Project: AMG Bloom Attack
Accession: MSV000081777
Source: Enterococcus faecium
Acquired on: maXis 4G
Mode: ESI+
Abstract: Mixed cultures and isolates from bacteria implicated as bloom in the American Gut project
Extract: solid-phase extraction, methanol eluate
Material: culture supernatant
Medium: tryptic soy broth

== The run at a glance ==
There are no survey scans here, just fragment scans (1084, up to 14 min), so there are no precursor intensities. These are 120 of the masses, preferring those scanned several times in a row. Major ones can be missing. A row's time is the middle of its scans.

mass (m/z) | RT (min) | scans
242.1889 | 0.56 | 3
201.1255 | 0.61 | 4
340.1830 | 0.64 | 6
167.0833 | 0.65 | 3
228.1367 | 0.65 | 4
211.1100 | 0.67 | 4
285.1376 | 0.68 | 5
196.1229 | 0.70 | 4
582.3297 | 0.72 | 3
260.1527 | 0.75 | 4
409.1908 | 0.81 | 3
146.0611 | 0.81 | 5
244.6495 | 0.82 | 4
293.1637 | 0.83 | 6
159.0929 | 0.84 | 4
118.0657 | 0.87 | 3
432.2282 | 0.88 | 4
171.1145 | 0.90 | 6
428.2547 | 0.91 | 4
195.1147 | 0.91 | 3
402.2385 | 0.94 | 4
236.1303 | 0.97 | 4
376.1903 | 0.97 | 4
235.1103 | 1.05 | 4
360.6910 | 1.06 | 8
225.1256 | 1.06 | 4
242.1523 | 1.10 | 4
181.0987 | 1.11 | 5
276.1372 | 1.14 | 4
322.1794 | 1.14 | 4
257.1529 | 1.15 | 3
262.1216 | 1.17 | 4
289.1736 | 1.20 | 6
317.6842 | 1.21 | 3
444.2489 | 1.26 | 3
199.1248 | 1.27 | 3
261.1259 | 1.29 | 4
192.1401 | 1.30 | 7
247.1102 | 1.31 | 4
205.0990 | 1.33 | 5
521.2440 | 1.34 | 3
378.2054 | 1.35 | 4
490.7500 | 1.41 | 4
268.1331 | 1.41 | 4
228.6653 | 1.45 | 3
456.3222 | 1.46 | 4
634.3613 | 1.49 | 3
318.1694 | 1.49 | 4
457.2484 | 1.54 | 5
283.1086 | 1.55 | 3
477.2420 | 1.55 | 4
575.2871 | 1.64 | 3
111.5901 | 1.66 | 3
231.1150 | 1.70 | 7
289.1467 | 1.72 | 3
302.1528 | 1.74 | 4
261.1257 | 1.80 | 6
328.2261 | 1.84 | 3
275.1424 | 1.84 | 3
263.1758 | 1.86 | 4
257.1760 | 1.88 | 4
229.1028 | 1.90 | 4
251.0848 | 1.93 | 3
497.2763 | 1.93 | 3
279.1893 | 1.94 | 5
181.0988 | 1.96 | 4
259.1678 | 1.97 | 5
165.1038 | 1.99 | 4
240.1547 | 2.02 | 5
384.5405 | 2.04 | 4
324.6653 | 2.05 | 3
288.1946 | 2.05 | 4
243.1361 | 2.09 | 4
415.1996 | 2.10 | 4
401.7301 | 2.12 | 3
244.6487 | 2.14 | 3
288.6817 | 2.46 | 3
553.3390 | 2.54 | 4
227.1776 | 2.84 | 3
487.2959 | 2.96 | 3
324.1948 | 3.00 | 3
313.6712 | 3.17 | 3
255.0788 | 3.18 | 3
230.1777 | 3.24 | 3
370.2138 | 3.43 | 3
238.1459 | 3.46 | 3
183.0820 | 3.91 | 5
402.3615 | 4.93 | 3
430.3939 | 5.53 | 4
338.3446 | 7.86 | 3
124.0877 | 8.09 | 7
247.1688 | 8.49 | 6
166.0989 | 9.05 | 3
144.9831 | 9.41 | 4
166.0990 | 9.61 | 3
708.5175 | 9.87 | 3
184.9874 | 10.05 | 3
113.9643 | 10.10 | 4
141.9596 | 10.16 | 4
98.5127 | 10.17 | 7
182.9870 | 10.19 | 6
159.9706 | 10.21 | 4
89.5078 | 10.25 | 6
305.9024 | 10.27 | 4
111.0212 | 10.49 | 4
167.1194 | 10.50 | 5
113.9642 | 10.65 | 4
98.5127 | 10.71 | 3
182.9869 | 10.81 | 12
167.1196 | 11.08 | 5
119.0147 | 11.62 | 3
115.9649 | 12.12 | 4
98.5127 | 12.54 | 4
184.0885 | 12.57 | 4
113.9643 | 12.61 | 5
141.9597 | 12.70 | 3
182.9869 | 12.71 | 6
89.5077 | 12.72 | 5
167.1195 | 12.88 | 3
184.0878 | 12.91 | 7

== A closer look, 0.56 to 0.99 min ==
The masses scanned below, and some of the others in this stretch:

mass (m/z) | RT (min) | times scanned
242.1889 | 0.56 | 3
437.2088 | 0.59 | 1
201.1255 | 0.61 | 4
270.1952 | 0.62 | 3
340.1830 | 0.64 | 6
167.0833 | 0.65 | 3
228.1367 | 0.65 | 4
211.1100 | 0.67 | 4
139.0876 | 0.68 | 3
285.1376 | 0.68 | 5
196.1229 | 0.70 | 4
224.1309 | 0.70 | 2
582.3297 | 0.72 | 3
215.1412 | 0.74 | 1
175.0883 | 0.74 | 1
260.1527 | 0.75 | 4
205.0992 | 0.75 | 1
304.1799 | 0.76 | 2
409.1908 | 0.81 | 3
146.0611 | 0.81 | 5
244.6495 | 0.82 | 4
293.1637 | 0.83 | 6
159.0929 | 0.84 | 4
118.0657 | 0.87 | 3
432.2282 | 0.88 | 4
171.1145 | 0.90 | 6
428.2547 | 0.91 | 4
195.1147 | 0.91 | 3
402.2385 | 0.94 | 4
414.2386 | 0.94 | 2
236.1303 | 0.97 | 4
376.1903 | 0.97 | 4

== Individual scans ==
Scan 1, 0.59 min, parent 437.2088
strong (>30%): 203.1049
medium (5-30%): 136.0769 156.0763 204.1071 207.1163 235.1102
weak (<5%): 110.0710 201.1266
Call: Ion C20H29N4O7+, likely [M+H]+ of C20H28N4O7; structure open. Estimated probability 0.89. Class: Polypeptides.
Fragment ions:
- 110.0710 C5H8N3+
- 136.0769 C8H10NO+
- 156.0763 C6H10N3O2+
- 201.1266 C14H17O+
- 207.1163 C16H15+
- 235.1102 C17H15O+
Chance of each structure for C20H28N4O7 [M+H]+:
- CC(NC(=O)C(N)Cc1ccc(O)cc1)C(=O)N1CCCC1C(=O)NC(CO)C(=O)O (in silico) (14%)
- CC(N)C(=O)NC(Cc1ccc(O)cc1)C(=O)N1CCCC1C(=O)NC(CO)C(=O)O (in silico) (3%)
- something else (83%)

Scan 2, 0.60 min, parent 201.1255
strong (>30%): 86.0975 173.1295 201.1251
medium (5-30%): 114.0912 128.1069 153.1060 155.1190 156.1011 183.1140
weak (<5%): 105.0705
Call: Ion C9H17N2O3+, likely [M+H]+ of C9H16N2O3; structure open. Estimated probability 0.93. Class: Carboxylic acids and derivatives.
Fragment ions:
- 86.0975 C5H12N+ loss of C4H5NO3
- 105.0705 C8H9+
- 114.0912 C6H12NO+ loss of C3H5NO2
- 128.1069 C7H14NO+ loss of C2H3NO2
- 155.1190 C8H15N2O+ loss of CH2O2
- 156.1011 C8H14NO2+ loss of CH3NO
- 173.1295 C8H17N2O2+ loss of CO
- 183.1140 C9H15N2O2+ loss of H2O
- 201.1251 C9H17N2O3+ (precursor)

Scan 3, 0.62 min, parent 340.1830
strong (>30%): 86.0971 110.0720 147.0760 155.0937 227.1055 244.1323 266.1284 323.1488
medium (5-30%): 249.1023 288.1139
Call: Ion C14H27N3NaO5+, likely [M+Na]+ of C14H27N3O5; structure open. Estimated probability 0.92. Class: Polypeptides. Another ion of the same compound would help confirm this.
Fragment ions:
- 86.0971 C5H12N+
- 110.0720 C5H8N3+

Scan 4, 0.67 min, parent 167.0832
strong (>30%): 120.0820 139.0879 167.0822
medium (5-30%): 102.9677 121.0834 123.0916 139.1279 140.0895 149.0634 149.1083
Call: The ion is C8H11N2O2+.

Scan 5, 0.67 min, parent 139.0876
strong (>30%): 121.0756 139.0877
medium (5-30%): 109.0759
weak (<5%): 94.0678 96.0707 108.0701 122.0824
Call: Ion C7H11N2O+, likely [M+H]+ of C7H10N2O; structure open. Estimated probability 0.92.
Fragment ions:
- 109.0759 C6H9N2+ loss of CH2O
- 121.0756 C7H9N2+ loss of H2O
- 139.0877 C7H11N2O+ (precursor)
Chance of each structure for C7H10N2O [M+H]+:
- 2-(3-methylpyrazin-2-yl)ethanol, Cc1nccnc1CCO (12%)
- 2-(6-methylpyrazin-2-yl)ethanol, Cc1cncc(CCO)n1 (12%)
- 2-(5-methylpyrazin-2-yl)ethanol, Cc1cnc(CCO)cn1 (5%)
- 3-(2-methyl-1H-imidazol-5-yl)prop-2-en-1-ol, Cc1ncc(C=CCO)[nH]1 (3%)
- something else (68%)

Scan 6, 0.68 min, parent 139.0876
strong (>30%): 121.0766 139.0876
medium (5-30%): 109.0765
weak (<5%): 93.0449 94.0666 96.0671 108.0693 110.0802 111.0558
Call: Ion C7H11N2O+, likely [M+H]+ of C7H10N2O; structure open. Estimated probability 0.93.
Fragment ions:
- 93.0449 C5H5N2+ loss of C2H6O
- 109.0765 C6H9N2+ loss of CH2O
- 111.0558 C5H7N2O+ loss of C2H4
- 121.0766 C7H9N2+ loss of H2O
- 139.0876 C7H11N2O+ (precursor)
Chance of each structure for C7H10N2O [M+H]+:
- 2-(3-methylpyrazin-2-yl)ethanol, Cc1nccnc1CCO (12%)
- 2-(6-methylpyrazin-2-yl)ethanol, Cc1cncc(CCO)n1 (12%)
- 2-(5-methylpyrazin-2-yl)ethanol, Cc1cnc(CCO)cn1 (5%)
- 3-(2-methyl-1H-imidazol-5-yl)prop-2-en-1-ol, Cc1ncc(C=CCO)[nH]1 (3%)
- something else (68%)

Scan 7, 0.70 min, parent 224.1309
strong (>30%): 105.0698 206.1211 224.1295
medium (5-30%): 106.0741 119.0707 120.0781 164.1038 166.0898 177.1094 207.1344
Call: Formula candidates: C9H22NO3S+, score 0.47. Neutral losses: H2O to 206.1211.

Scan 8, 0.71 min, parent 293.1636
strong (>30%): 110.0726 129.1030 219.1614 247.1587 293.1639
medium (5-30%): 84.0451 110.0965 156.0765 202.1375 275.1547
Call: Formula candidates: C11H25N4O3S+, score 0.51. Top candidate: [M+H]+ of C11H24N4O3S. Assuming C11H25N4O3S+: peaks explained: 275.1547 C11H23N4O2S+, 247.1587 C10H23N4OS+, 219.1614 C9H23N4S+, 202.1375 C9H20N3S+, 156.0765 C6H10N3O2+, 129.1030 C6H13N2O+, 110.0965 C7H12N+, 84.0451 C4H6NO+. Neutral losses: CH2O2 to 247.1587, C2H2O3 to 219.1614.

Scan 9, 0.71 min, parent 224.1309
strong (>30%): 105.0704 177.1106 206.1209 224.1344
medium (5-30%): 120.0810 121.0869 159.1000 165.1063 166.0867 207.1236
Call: Neutral losses: H2O to 206.1209. Fragments with one fitting formula: 105.0704 C8H9+.

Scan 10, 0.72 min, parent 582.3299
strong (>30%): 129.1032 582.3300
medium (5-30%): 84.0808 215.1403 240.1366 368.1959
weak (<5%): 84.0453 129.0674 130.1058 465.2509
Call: Formula candidates: C31H44N5O6+, score 0.11. Fragments with one fitting formula: 129.1032 C6H13N2O+, 84.0808 C5H10N+, 84.0453 C4H6NO+. Commonly read as 84.0808 (lysine or pipecolate immonium), though other structures fit.

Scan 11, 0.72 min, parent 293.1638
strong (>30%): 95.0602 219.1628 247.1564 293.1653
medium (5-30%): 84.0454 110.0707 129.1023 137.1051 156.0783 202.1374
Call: Formula candidates: C11H25N4O3S+, score 0.54. Top candidate: [M+H]+ of C11H24N4O3S. Assuming C11H25N4O3S+: assigned ions: 247.1564 C10H23N4OS+, 219.1628 C9H23N4S+, 202.1374 C9H20N3S+, 129.1023 C6H13N2O+, 110.0707 C5H8N3+, 95.0602 C5H7N2+, 84.0454 C4H6NO+. Neutral losses: CH2O2 to 247.1564, C2H2O3 to 219.1628.

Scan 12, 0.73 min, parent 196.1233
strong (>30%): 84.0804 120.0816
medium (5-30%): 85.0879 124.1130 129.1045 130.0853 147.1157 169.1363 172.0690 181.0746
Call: Fragments with one fitting formula: 124.1130 C8H14N+.

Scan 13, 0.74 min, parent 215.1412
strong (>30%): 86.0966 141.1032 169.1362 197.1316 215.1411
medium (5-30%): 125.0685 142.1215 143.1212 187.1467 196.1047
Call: Neutral losses: H2O to 197.1316, CO to 187.1467, CH2O2 to 169.1362. Fragments with one fitting formula: 141.1032 C7H13N2O+, 86.0966 C5H12N+. Commonly read as 86.0966 (leucine or isoleucine immonium), though other structures fit.

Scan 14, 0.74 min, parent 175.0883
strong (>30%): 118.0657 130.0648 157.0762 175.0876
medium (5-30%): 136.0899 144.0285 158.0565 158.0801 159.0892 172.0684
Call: Tentative composition C10H11N2O+. Estimated probability 0.65.
Fragment ions:
- 118.0657 C8H8N+ loss of C2H3NO
- 130.0648 C9H8N+ loss of CH3NO
- 157.0762 C10H9N2+ loss of H2O
- 175.0876 C10H11N2O+ (precursor)

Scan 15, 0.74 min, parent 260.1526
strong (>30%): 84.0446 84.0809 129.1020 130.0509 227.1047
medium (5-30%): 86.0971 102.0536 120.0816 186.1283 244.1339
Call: Fragments with one fitting formula: 86.0971 C5H12N+, 84.0809 C5H10N+, 84.0446 C4H6NO+. Commonly read as 84.0809 (lysine or pipecolate immonium), 84.0446 (glutamate or glutamine fragment), though other structures fit.

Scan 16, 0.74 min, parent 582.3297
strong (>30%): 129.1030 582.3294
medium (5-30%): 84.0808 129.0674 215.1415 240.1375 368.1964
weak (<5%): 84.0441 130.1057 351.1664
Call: Ion C26H44N7O8+, likely [M+H]+ of C26H43N7O8; structure open. Estimated probability 0.99. Class: Polypeptides.
Fragment ions:
- 84.0441 C4H6NO+
- 84.0808 C5H10N+
- 129.1030 C6H13N2O+
- 215.1415 C15H19O+
- 240.1375 C16H18NO+
- 351.1664 C16H23N4O5+
- 582.3294 C26H44N7O8+ (precursor)

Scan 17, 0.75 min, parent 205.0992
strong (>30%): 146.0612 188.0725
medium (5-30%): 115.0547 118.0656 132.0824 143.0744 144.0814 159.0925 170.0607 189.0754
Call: C11H12N2O2, seen as [M+H]+. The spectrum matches Tryptophan, NC(Cc1c[nH]c2ccccc12)C(=O)O (MSI level 2). Class: Organoheterocyclic compounds > Indoles and derivatives.
Fragment ions:
- 115.0547 C9H7+ loss of C2H6N2O2
- 118.0656 C8H8N+ loss of C3H5NO2
- 144.0814 C10H10N+ loss of CH3NO2
- 146.0612 C9H8NO+ loss of C2H5NO
- 159.0925 C10H11N2+ tryptophan immonium
- 170.0607 C11H8NO+ loss of H2O + NH3

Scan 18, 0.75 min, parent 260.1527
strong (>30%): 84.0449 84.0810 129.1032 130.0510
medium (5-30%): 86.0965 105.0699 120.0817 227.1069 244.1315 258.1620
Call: Fragments with one fitting formula: 129.1032 C6H13N2O+, 86.0965 C5H12N+, 84.0810 C5H10N+, 84.0449 C4H6NO+. Commonly read as 86.0965 (leucine or isoleucine immonium), 84.0810 (lysine or pipecolate immonium), 84.0449 (glutamate or glutamine fragment), though other structures fit.

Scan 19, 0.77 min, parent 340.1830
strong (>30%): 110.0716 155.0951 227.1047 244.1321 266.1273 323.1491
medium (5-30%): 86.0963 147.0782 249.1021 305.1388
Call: Fragments with one fitting formula: 86.0963 C5H12N+. Commonly read as 86.0963 (leucine or isoleucine immonium), though other structures fit.

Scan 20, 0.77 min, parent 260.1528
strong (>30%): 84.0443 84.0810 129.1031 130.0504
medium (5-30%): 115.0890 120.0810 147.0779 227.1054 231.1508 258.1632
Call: Fragments with one fitting formula: 84.0810 C5H10N+. Commonly read as 84.0810 (lysine or pipecolate immonium), though other structures fit.

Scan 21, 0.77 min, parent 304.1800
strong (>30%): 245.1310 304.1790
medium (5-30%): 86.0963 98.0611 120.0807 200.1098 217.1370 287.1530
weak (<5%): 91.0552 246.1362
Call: Tentative composition C15H22N5O2+. This scan alone may not settle the call.

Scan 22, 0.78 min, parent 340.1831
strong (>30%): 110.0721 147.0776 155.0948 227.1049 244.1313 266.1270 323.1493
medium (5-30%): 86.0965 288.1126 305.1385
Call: Fragments with one fitting formula: 86.0965 C5H12N+. Commonly read as 86.0965 (leucine or isoleucine immonium), though other structures fit.

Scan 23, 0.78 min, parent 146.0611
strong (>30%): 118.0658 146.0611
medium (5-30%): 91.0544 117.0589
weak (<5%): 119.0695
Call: The ion is C9H8NO+. Estimated probability 1.00.
Fragment ions:
- 91.0544 C7H7+ loss of C2HNO
- 118.0658 C8H8N+ loss of CO
- 146.0611 C9H8NO+ (precursor)

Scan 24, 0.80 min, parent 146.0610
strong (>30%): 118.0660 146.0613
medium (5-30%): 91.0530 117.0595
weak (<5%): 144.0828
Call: The ion is C9H8NO+. Estimated probability 1.00.
Fragment ions:
- 91.0530 C7H7+ loss of C2HNO
- 118.0660 C8H8N+ loss of CO
- 146.0613 C9H8NO+ (precursor)

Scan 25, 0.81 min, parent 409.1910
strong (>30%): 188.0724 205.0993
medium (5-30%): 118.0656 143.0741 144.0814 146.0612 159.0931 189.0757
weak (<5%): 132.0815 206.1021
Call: Comes out with scan 17, and the two masses fit one molecule, C11H12N2O2, as [M+H]+ there and [2M+H]+ here. So this ion is probably C22H25N4O4+.

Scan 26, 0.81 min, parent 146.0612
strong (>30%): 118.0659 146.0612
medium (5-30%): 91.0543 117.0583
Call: The ion is C9H8NO+. Estimated probability 1.00.
Fragment ions:
- 91.0543 C7H7+ loss of C2HNO
- 118.0659 C8H8N+ loss of CO
- 146.0612 C9H8NO+ (precursor)

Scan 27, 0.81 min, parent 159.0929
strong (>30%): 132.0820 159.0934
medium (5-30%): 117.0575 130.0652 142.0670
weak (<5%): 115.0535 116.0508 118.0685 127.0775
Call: Formula candidates: C10H11N2+, score 0.95. Top candidate: [M+H]+ of C10H10N2. Assuming C10H11N2+: peaks explained: 132.0820 C9H10N+, 130.0652 C9H8N+, 116.0508 C8H6N+, 115.0535 C9H7+. Neutral losses: NH3 to 142.0670, HCN to 132.0820.

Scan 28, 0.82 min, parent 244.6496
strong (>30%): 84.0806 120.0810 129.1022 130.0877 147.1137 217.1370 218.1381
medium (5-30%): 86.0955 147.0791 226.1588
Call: No confident match or formula.

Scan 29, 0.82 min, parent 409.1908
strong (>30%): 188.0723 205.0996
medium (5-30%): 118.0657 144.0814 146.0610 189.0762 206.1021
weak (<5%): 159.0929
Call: Comes out with scan 17, and the two masses fit one molecule, C11H12N2O2, as [M+H]+ there and [2M+H]+ here. So this ion is probably C22H25N4O4+.

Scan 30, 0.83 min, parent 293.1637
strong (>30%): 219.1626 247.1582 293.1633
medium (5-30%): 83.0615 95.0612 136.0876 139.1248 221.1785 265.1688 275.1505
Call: The ion is C14H21N4O3+.

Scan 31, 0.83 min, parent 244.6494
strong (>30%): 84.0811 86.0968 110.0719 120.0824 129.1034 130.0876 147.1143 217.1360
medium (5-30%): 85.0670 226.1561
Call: Unassigned.

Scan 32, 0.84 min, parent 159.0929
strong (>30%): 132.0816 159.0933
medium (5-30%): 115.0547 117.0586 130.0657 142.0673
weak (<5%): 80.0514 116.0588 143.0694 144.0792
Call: Formula candidates: C10H11N2+, score 0.94. Top candidate: [M+H]+ of C10H10N2. Assuming C10H11N2+: fragment formulas: 132.0816 C9H10N+, 130.0657 C9H8N+, 115.0547 C9H7+. Neutral losses: HCN to 132.0816.

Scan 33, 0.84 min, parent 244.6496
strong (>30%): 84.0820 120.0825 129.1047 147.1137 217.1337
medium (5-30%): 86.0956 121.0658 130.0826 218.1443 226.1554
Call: Unassigned.

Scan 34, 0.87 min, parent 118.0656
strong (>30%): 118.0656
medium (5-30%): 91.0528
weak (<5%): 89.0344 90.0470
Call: The ion is C8H8N+. Estimated probability 1.00.
Fragment ions:
- 91.0528 C7H7+ loss of HCN
- 118.0656 C8H8N+ (precursor)

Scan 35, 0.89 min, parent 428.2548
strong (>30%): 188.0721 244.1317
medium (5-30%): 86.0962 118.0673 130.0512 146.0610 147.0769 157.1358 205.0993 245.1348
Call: Ion C19H34N5O6+, likely [M+H]+ of C19H33N5O6; structure open. Estimated probability 0.97. Class: Polypeptides.
Fragment ions:
- 86.0962 C5H12N+
- 130.0512 C5H8NO3+
- 146.0610 C9H8NO+
- 147.0769 C5H11N2O3+
- 188.0721 C11H10NO2+
- 205.0993 C16H13+
Chance of each structure for C19H33N5O6 [M+H]+:
- CC(C)CC(NC(=O)C(C)N)C(=O)N1CCCC1C(=O)NC(CCC(N)=O)C(=O)O (in silico) (13%)
- CCC(C)C(NC(=O)C(C)N)C(=O)N1CCCC1C(=O)NC(CCC(N)=O)C(=O)O (in silico) (8%)
- something else (79%)

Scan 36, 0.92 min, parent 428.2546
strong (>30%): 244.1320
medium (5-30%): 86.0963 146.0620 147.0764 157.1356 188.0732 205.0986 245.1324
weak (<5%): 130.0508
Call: Ion C19H34N5O6+, likely [M+H]+ of C19H33N5O6; structure open. Estimated probability 0.97. Class: Polypeptides.
Fragment ions:
- 86.0963 C5H12N+
- 130.0508 C5H8NO3+
- 147.0764 C5H11N2O3+
Chance of each structure for C19H33N5O6 [M+H]+:
- CC(C)CC(NC(=O)C(C)N)C(=O)N1CCCC1C(=O)NC(CCC(N)=O)C(=O)O (in silico) (13%)
- CCC(C)C(NC(=O)C(C)N)C(=O)N1CCCC1C(=O)NC(CCC(N)=O)C(=O)O (in silico) (8%)
- something else (79%)

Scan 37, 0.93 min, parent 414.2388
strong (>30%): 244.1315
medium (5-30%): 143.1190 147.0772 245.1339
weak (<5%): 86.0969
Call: Ion C18H32N5O6+, likely [M+H]+ of C18H31N5O6; structure open. Estimated probability 0.98. Class: Polypeptides.
Fragment ions:
- 86.0969 C5H12N+
- 143.1190 C7H15N2O+
- 147.0772 C5H11N2O3+
- 244.1315 C15H18NO2+
Chance of each structure for C18H31N5O6 [M+H]+:
- CCC(C)C(NC(=O)CN)C(=O)N1CCCC1C(=O)NC(CCC(N)=O)C(=O)O (in silico) (11%)
- CC(C)CC(NC(=O)CN)C(=O)N1CCCC1C(=O)NC(CCC(N)=O)C(=O)O (in silico) (5%)
- something else (84%)

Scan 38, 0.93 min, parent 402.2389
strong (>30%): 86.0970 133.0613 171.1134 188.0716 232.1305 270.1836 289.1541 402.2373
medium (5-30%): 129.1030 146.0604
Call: Ion C17H32N5O6+, likely [M+H]+ of C17H31N5O6; structure open. Estimated probability 0.96. Class: Polypeptides.
Fragment ions:
- 86.0970 C5H12N+
- 129.1030 C6H13N2O+
- 133.0613 C4H9N2O3+
- 146.0604 C9H8NO+
- 171.1134 C8H15N2O2+
- 188.0716 C11H10NO2+
- 289.1541 C16H21N2O3+
- 402.2373 C17H32N5O6+ (precursor)

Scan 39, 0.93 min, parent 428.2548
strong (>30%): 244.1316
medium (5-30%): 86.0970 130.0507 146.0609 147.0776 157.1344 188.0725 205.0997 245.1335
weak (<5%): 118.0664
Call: Ion C19H34N5O6+, likely [M+H]+ of C19H33N5O6; structure open. Estimated probability 0.97. Class: Polypeptides.
Fragment ions:
- 86.0970 C5H12N+
- 118.0664 C8H8N+
- 130.0507 C5H8NO3+
- 146.0609 C9H8NO+
- 147.0776 C5H11N2O3+
- 157.1344 C8H17N2O+
- 205.0997 C16H13+
Chance of each structure for C19H33N5O6 [M+H]+:
- CC(C)CC(NC(=O)C(C)N)C(=O)N1CCCC1C(=O)NC(CCC(N)=O)C(=O)O (in silico) (13%)
- CCC(C)C(NC(=O)C(C)N)C(=O)N1CCCC1C(=O)NC(CCC(N)=O)C(=O)O (in silico) (8%)
- something else (79%)

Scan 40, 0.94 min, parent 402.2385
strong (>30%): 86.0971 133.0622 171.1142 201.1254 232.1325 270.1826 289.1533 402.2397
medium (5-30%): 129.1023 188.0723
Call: Ion C17H32N5O6+, likely [M+H]+ of C17H31N5O6; structure open. Estimated probability 0.97. Class: Polypeptides.
Fragment ions:
- 86.0971 C5H12N+
- 129.1023 C6H13N2O+
- 171.1142 C8H15N2O2+
- 232.1325 C14H18NO2+
- 270.1826 C13H24N3O3+ loss of C4H8N2O3
- 289.1533 C16H21N2O3+
Chance of each structure for C17H31N5O6 [M+H]+:
- CCC(C)C(N)C(=O)NCC(=O)NC(C(=O)NC(CC(N)=O)C(=O)O)C(C)C (in silico) (7%)
- CC(C)CC(N)C(=O)NCC(=O)NC(C(=O)NC(CC(N)=O)C(=O)O)C(C)C (in silico) (5%)
- something else (88%)

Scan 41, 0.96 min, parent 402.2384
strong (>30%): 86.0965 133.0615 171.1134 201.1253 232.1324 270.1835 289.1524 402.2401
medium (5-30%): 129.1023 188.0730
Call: Ion C17H32N5O6+, likely [M+H]+ of C17H31N5O6; structure open. Estimated probability 0.98. Class: Polypeptides.
Fragment ions:
- 86.0965 C5H12N+
- 129.1023 C6H13N2O+
- 133.0615 C4H9N2O3+
- 171.1134 C8H15N2O2+
- 232.1324 C14H18NO2+
Chance of each structure for C17H31N5O6 [M+H]+:
- CCC(C)C(N)C(=O)NCC(=O)NC(C(=O)NC(CC(N)=O)C(=O)O)C(C)C (in silico) (7%)
- CC(C)CC(N)C(=O)NCC(=O)NC(C(=O)NC(CC(N)=O)C(=O)O)C(C)C (in silico) (5%)
- something else (88%)

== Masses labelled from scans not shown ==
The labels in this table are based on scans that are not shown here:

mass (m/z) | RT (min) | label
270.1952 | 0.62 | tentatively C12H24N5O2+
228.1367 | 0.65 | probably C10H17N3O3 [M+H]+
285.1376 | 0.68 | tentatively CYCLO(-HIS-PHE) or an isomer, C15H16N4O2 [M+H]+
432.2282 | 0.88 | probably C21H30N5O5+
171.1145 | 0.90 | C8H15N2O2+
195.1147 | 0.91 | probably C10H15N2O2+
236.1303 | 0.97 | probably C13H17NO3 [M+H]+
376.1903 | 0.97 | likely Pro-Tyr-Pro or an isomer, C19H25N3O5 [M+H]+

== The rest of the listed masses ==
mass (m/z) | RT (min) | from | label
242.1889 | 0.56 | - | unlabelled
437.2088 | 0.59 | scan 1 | probably C20H28N4O7 [M+H]+
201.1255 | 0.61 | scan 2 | probably C9H16N2O3 [M+H]+
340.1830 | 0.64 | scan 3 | probably C14H27N3O5 [M+Na]+
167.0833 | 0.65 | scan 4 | probably C8H11N2O2+
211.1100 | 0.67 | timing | probably [M+H-NH3]+ of the molecule that gives 228.1367 (C10H17N3O3)
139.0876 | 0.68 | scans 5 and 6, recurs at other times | probably C7H10N2O [M+H]+ (perhaps background, or a peak's tail)
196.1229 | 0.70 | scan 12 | unlabelled
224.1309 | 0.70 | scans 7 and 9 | unlabelled
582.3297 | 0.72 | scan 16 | probably C26H43N7O8 [M+H]+
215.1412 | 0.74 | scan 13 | unlabelled
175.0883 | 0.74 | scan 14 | tentatively C10H11N2O+
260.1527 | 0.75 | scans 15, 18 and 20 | unlabelled
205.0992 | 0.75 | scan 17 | putatively Tryptophan, C11H12N2O2 [M+H]+
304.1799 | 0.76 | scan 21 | tentatively C15H22N5O2+
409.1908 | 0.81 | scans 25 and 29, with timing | probably [2M+H]+ of the molecule that gives 205.0992 (putatively Tryptophan)
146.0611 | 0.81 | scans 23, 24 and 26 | C9H8NO+
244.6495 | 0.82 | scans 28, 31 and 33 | unlabelled
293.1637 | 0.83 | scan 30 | probably C14H21N4O3+
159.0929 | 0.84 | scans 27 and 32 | unlabelled
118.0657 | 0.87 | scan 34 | C8H8N+
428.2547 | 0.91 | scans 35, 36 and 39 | probably C19H33N5O6 [M+H]+
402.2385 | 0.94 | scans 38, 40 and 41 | probably C17H31N5O6 [M+H]+
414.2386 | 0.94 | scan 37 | probably C18H31N5O6 [M+H]+

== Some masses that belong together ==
- At 0.65 min, 2 masses probably come from one molecule, C10H17N3O3: 228.1367 [M+H]+ and 211.1100 [M+H-NH3]+.
- At 0.75 min, 2 masses probably come from one molecule, putatively Tryptophan (C11H12N2O2): 205.0992 [M+H]+ and 409.1908 [2M+H]+.